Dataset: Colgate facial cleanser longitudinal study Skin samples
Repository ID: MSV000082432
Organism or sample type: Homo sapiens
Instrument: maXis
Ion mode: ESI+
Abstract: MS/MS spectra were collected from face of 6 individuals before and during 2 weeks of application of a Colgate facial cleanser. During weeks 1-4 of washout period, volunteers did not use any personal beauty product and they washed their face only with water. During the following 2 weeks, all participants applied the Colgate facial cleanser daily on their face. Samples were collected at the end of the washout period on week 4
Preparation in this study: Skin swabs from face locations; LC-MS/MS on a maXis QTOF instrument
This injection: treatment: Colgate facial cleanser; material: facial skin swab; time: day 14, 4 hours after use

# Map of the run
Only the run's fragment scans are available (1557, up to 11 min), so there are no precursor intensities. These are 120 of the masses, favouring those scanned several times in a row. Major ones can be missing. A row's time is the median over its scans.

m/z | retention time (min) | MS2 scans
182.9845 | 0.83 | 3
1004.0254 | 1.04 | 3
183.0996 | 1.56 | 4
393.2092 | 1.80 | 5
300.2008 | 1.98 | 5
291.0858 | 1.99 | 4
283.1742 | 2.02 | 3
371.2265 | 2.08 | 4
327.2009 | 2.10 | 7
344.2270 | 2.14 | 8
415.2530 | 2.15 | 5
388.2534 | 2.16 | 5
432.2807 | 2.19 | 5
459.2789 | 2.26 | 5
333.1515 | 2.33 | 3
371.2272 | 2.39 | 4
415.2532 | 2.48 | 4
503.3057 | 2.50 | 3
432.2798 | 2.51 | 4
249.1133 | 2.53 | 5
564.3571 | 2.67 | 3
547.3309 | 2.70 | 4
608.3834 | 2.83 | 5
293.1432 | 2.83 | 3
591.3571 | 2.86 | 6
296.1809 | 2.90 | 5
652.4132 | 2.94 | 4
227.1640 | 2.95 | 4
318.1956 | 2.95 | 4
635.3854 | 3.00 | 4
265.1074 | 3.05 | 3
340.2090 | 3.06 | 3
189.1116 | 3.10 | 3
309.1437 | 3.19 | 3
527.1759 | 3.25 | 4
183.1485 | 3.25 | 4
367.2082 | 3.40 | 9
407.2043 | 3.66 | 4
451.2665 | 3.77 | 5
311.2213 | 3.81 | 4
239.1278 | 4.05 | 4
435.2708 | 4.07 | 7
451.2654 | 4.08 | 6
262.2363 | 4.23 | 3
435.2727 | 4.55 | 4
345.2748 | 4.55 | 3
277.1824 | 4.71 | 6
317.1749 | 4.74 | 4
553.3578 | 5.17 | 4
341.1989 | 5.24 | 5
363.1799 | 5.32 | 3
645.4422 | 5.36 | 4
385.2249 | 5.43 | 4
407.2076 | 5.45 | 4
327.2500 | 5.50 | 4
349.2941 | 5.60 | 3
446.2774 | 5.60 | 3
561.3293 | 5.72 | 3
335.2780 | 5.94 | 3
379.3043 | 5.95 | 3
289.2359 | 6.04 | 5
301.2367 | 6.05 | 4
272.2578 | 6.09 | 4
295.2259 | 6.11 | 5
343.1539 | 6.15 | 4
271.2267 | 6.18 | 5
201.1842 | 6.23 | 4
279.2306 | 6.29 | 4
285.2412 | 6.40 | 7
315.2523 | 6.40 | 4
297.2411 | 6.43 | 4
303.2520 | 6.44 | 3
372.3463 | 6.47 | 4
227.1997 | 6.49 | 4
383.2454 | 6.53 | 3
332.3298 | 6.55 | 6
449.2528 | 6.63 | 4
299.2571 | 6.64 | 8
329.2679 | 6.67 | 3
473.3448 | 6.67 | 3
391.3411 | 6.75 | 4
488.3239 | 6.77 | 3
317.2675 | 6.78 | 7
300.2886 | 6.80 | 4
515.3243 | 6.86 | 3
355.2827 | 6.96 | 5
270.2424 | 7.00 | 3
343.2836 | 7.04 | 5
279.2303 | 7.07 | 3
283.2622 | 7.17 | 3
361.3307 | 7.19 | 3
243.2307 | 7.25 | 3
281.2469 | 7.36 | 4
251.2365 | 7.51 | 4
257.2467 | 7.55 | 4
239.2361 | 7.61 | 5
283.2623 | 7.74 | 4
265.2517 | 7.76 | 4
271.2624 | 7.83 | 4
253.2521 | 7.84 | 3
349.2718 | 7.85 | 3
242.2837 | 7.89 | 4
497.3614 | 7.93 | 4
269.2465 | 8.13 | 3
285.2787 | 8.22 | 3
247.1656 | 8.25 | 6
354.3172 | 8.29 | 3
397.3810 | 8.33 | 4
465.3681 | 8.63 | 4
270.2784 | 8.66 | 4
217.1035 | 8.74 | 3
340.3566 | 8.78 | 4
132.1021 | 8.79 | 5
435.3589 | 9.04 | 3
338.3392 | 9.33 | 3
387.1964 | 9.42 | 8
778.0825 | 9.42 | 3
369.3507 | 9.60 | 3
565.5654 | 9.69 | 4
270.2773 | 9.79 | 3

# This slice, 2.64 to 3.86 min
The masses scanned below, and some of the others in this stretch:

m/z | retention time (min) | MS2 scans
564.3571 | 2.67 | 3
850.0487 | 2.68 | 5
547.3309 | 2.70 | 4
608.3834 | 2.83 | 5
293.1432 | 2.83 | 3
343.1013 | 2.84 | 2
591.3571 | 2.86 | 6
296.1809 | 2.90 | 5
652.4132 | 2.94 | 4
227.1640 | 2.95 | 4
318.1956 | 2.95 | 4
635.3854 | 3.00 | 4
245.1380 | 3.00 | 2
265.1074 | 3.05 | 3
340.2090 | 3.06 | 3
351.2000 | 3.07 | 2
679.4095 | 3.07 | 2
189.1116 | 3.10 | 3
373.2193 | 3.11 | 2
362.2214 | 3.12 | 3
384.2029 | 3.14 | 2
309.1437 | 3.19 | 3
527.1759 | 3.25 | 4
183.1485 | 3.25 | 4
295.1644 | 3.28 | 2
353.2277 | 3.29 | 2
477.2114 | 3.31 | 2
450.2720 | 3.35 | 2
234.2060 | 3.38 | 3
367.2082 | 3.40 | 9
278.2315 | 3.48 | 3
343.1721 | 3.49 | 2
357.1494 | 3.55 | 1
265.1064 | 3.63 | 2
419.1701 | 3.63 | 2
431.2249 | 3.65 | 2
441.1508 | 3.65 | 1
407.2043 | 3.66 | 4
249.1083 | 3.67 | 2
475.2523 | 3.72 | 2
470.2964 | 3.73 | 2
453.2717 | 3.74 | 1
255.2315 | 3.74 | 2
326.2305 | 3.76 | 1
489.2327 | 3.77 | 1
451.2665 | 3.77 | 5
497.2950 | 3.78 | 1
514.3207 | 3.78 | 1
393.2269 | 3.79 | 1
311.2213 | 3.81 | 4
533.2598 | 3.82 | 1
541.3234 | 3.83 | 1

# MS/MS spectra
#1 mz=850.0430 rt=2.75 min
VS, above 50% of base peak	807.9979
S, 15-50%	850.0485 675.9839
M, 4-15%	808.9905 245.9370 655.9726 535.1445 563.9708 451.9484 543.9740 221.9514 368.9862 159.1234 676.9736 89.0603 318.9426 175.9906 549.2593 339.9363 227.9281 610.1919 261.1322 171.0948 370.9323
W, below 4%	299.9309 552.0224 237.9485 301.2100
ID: Losses from the precursor: C3H6 to 807.9979. Low-mass fragments fit 89.0603 C4H9O2+. Formula: undetermined. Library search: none.

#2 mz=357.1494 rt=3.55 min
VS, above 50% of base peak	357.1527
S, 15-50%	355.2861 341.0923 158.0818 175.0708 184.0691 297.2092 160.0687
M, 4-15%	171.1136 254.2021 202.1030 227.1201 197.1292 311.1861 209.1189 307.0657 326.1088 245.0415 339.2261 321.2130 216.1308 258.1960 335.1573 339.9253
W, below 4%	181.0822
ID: Losses from the precursor: CH5N to 326.1088, C2H8NO4P to 216.1308. Formula: undetermined. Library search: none.

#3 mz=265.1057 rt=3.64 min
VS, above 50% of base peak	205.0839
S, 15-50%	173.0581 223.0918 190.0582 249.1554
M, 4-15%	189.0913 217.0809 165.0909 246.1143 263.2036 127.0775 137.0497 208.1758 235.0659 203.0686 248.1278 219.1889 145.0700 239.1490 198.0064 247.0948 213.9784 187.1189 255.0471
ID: Ion formula probably C14H17O5+. May be an in-source fragment.
Peak assignments:
  165.0909 = C10H13O2+
  173.0581 = C11H9O2+
  189.0913 = C12H13O2+
  203.0686 = C12H11O3+
  205.0839 = C12H13O3+
  247.0948 = C14H15O4+

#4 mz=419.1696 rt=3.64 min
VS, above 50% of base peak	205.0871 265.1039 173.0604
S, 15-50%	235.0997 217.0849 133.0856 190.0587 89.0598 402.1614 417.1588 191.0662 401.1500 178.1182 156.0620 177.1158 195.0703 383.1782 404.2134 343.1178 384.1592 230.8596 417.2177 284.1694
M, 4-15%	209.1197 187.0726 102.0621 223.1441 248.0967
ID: Tentatively syringaresinol, COc1cc(C2OCC3C(c4cc(OC)c(O)c(OC)c4)OCC23)cc(OC)c1O (C22H26O8, [M+H]+). Much of the strong signal is not assigned to this ion.

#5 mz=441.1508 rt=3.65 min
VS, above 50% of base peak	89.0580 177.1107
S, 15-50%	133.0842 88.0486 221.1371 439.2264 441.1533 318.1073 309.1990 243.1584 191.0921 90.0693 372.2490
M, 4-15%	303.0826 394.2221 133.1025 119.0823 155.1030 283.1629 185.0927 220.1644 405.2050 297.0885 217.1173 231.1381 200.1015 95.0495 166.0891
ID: Elutes with scan 4, and the two masses fit one molecule, C22H26O8, as [M+H]+ there and [M+Na]+ here. So this ion is probably C22H26NaO8+.

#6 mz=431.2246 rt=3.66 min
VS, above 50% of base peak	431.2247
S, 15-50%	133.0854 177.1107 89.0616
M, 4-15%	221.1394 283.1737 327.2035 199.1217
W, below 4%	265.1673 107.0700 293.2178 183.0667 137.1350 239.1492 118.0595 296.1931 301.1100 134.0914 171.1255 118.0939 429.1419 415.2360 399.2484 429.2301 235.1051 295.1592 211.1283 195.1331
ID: Ion C19H36NaO9+, likely [M+Na]+ of C19H36O9; structure open. Another ion of the same compound would help confirm this.
Peak assignments:
  107.0700 = C4H11O3+
  133.0854 = C6H13O3+
  177.1107 = C8H17O4+
  221.1394 = C10H21O5+
  239.1492 = C10H23O6+
  283.1737 = C12H27O7+
  327.2035 = C14H31O8+
  431.2247 = C19H36NaO9+ precursor

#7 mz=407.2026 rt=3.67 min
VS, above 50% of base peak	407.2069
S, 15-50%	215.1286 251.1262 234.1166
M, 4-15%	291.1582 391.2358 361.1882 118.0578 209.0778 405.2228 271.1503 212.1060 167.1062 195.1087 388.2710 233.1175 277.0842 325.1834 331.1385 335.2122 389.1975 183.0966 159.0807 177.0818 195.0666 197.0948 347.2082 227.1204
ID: Ion formula probably C22H31O7+. A better scan would help confirm this.

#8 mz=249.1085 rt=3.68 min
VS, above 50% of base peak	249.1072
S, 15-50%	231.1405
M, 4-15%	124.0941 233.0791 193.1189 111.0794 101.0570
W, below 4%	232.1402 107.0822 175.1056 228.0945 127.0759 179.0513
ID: Ion formula probably C12H18NaO4+. A better scan would help confirm this.

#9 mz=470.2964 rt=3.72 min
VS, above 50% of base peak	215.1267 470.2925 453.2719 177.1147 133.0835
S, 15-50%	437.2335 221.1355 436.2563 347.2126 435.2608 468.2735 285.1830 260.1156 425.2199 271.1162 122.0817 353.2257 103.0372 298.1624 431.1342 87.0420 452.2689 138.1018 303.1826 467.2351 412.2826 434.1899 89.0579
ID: Losses from the precursor: NH3 to 453.2719, H2O + NH3 to 435.2608. Formula: undetermined. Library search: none.

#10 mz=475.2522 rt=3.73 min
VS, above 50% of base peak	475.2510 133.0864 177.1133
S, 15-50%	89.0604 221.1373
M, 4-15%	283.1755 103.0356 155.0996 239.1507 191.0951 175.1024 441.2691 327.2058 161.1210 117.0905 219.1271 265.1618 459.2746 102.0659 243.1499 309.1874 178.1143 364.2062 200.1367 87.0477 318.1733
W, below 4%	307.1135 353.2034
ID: Ion formula probably C23H39O10+.
Possible structures for C23H38O10 [M+H]+ (probability):
  O=Cc1ccc(OCCOCCOCCOCCOCCOCCOCCOCCO)cc1, p=0.14
  none of these, p=0.86
Peak assignments:
  89.0604 = C4H9O2+
  117.0905 = C6H13O2+
  133.0864 = C6H13O3+
  177.1133 = C8H17O4+
  221.1373 = C10H21O5+
  283.1755 = C12H27O7+
  475.2510 = C23H39O10+ precursor

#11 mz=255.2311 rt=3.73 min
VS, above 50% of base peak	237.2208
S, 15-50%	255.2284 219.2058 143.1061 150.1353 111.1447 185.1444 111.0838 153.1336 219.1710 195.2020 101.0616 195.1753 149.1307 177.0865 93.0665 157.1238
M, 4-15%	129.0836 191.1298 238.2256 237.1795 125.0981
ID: Tentatively the lipid FA 16:1 (C16H30O2, [M+H]+). Much of the strong signal is not assigned to this ion.

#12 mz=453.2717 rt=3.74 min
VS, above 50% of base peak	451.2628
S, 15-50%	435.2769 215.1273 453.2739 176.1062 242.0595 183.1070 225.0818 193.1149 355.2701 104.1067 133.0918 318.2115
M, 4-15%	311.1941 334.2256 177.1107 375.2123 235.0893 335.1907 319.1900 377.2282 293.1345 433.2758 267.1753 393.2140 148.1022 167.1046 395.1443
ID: Ion formula probably C21H41O10+. A better scan would help confirm this. Much of the strong signal is not assigned to this ion.

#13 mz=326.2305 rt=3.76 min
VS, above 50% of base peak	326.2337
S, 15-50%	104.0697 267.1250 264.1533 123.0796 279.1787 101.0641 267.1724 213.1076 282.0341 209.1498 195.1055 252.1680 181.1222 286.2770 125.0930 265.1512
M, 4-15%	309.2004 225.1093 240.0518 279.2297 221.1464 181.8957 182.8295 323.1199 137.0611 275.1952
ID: Ion formula probably C18H32NO4+. A better scan would help confirm this. Much of the strong signal is not assigned to this ion.

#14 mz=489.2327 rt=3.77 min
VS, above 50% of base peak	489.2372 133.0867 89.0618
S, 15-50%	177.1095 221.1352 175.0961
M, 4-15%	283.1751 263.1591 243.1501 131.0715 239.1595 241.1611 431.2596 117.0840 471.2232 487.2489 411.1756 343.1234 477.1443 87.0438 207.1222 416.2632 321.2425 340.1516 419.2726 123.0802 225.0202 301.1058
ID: Losses from the precursor: H2O to 471.2232. Low-mass fragments fit 87.0438 C4H7O2+. Formula: undetermined. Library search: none.

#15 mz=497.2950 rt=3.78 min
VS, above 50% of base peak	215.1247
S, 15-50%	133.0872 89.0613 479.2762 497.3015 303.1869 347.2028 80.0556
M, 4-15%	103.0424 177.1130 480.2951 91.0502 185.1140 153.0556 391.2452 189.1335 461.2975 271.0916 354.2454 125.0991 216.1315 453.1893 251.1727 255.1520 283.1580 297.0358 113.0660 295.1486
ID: Ion formula probably C23H45O11+. A better scan would help confirm this. Much of the strong signal is not assigned to this ion.

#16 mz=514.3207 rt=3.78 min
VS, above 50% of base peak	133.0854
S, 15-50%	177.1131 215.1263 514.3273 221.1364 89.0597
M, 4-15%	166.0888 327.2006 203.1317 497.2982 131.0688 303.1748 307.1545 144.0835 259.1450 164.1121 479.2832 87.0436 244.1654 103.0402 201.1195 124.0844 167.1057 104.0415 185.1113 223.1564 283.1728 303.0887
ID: Ion formula probably C23H48NO11+.
Possible structures (probability):
  C#CCOCCOCCOCCOCCOCCOCCOCCOCCOCCOCCO as [M+NH4]+, p=0.20
  CC(C)(C)OC(=O)NCCOCCOCCOCCOCCOCCOCCOCCOCCO as [M+H]+, p=0.10
  none of these, p=0.70
Peak assignments:
  87.0436 = C4H7O2+
  89.0597 = C4H9O2+
  131.0688 = C6H11O3+
  133.0854 = C6H13O3+
  167.1057 = C10H15O2+
  177.1131 = C8H17O4+
  215.1263 = C11H19O4+
  221.1364 = C10H21O5+
  283.1728 = C12H27O7+
  327.2006 = C14H31O8+
  479.2832 = C23H43O10+
  497.2982 = C23H45O11+
  514.3273 = C23H48NO11+ precursor

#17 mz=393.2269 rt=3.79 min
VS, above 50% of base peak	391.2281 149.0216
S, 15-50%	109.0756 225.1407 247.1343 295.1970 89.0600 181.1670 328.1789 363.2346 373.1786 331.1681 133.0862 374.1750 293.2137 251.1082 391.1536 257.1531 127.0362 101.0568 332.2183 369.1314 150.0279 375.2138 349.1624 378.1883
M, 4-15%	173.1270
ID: Low-mass fragments fit 109.0756 C6H9N2+, 89.0600 C4H9O2+. Formula: undetermined. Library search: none.

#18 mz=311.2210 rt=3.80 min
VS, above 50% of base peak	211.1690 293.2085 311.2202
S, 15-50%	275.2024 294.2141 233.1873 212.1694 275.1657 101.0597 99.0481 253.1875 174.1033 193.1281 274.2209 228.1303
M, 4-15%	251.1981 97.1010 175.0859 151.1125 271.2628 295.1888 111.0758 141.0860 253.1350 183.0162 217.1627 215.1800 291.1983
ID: Ion C18H31O4+, likely [M+H]+ of C18H30O4; structure open.
Peak assignments:
  97.1010 = C7H13+
  101.0597 = C5H9O2+
  151.1125 = C10H15O+
  211.1690 = C13H23O2+
  215.1800 = C16H23+
  251.1981 = C16H27O2+
  275.2024 = C18H27O2+
  293.2085 = C18H29O3+
  295.1888 = C17H27O4+
  311.2202 = C18H31O4+ precursor

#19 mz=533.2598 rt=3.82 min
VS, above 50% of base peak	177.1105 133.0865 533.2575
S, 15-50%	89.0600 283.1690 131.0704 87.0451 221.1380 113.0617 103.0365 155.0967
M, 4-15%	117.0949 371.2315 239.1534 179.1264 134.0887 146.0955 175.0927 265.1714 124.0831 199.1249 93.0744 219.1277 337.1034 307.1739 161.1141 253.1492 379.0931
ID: Low-mass fragments fit 89.0600 C4H9O2+, 87.0451 C4H7O2+. Formula: undetermined. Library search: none.

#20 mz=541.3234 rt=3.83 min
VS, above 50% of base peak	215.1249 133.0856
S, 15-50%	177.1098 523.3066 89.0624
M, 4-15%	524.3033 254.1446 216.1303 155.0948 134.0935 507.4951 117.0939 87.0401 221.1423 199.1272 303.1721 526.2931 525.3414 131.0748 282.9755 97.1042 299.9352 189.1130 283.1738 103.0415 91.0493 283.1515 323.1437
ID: Ion formula probably C25H49O12+. A better scan would help confirm this. Much of the strong signal is not assigned to this ion.

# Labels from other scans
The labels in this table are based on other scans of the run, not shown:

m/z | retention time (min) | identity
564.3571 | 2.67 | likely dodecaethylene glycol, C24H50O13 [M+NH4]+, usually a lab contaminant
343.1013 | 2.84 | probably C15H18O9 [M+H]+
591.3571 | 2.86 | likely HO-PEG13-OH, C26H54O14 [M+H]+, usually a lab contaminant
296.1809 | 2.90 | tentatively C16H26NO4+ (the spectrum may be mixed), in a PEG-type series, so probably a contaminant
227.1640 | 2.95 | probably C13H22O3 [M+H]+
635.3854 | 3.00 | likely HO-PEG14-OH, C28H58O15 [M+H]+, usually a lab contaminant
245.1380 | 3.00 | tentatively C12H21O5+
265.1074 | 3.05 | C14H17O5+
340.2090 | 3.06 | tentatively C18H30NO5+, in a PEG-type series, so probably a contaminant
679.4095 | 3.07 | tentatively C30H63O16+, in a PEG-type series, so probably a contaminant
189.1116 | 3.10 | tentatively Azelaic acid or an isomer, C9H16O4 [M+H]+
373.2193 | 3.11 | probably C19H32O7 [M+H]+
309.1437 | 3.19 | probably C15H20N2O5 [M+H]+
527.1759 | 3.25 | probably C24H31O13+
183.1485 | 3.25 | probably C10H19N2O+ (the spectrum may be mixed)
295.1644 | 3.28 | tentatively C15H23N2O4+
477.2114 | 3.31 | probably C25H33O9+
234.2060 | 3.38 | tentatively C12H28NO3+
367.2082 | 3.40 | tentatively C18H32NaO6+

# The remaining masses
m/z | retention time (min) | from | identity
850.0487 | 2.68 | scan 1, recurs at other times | unknown (perhaps background, or a peak's tail)
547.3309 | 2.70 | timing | probably [M+H]+ of the molecule that gives 564.3571 (likely dodecaethylene glycol), usually a lab contaminant
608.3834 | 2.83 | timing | probably [M+NH4]+ of the molecule that gives 591.3571 (likely HO-PEG13-OH), usually a lab contaminant
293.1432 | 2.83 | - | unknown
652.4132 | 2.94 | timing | probably [M+NH4]+ of the molecule that gives 635.3854 (likely HO-PEG14-OH), usually a lab contaminant
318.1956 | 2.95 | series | likely an ethoxylated polymer, in a series with steps of C2H4O
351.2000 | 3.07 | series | likely an ethoxylated polymer, in a series with steps of C2H4O
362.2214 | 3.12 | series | likely an ethoxylated polymer, in a series with steps of C2H4O
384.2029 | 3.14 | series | likely an ethoxylated polymer, in a series with steps of C2H4O
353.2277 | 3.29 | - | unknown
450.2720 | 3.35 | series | likely an ethoxylated polymer, in a series with steps of C2H4O
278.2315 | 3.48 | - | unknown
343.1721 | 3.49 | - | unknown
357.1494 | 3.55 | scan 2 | unknown
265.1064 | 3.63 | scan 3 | tentatively C14H17O5+
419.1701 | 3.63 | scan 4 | tentatively syringaresinol, C22H26O8 [M+H]+ (the spectrum may be mixed)
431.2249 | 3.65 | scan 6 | probably C19H36O9 [M+Na]+
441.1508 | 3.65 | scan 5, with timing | probably [M+Na]+ of the molecule that gives 419.1701 (tentatively syringaresinol)
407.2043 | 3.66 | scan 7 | tentatively C22H31O7+
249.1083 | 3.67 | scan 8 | tentatively C12H18NaO4+
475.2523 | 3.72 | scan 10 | tentatively C23H39O10+
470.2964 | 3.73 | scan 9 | unknown
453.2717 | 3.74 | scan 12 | tentatively C21H41O10+ (the spectrum may be mixed)
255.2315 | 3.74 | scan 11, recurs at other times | tentatively FA 16:1, C16H30O2 [M+H]+ (the spectrum may be mixed) (perhaps background, or a peak's tail)
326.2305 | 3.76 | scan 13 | tentatively C18H32NO4+ (the spectrum may be mixed)
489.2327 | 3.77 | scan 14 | unknown
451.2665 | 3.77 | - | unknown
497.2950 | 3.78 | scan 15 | tentatively C23H45O11+ (the spectrum may be mixed)
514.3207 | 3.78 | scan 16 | tentatively C23H48NO11+
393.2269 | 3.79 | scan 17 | unknown
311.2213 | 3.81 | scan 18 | probably C18H30O4 [M+H]+
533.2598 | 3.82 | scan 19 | unknown
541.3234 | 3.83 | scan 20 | tentatively C25H49O12+ (the spectrum may be mixed)

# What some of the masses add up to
- At 2.67 min, 2 masses probably come from one molecule, likely dodecaethylene glycol (C24H50O13), usually a lab contaminant: 564.3571 [M+NH4]+ and 547.3309 [M+H]+.
- At 2.86 min, 2 masses probably come from one molecule, likely HO-PEG13-OH (C26H54O14), usually a lab contaminant: 591.3571 [M+H]+ and 608.3834 [M+NH4]+.
- At 3.00 min, 2 masses probably come from one molecule, likely HO-PEG14-OH (C28H58O15), usually a lab contaminant: 635.3854 [M+H]+ and 652.4132 [M+NH4]+.
- At 3.63 min, 2 masses probably come from one molecule, tentatively syringaresinol (C22H26O8): 419.1701 [M+H]+ and 441.1508 [M+Na]+.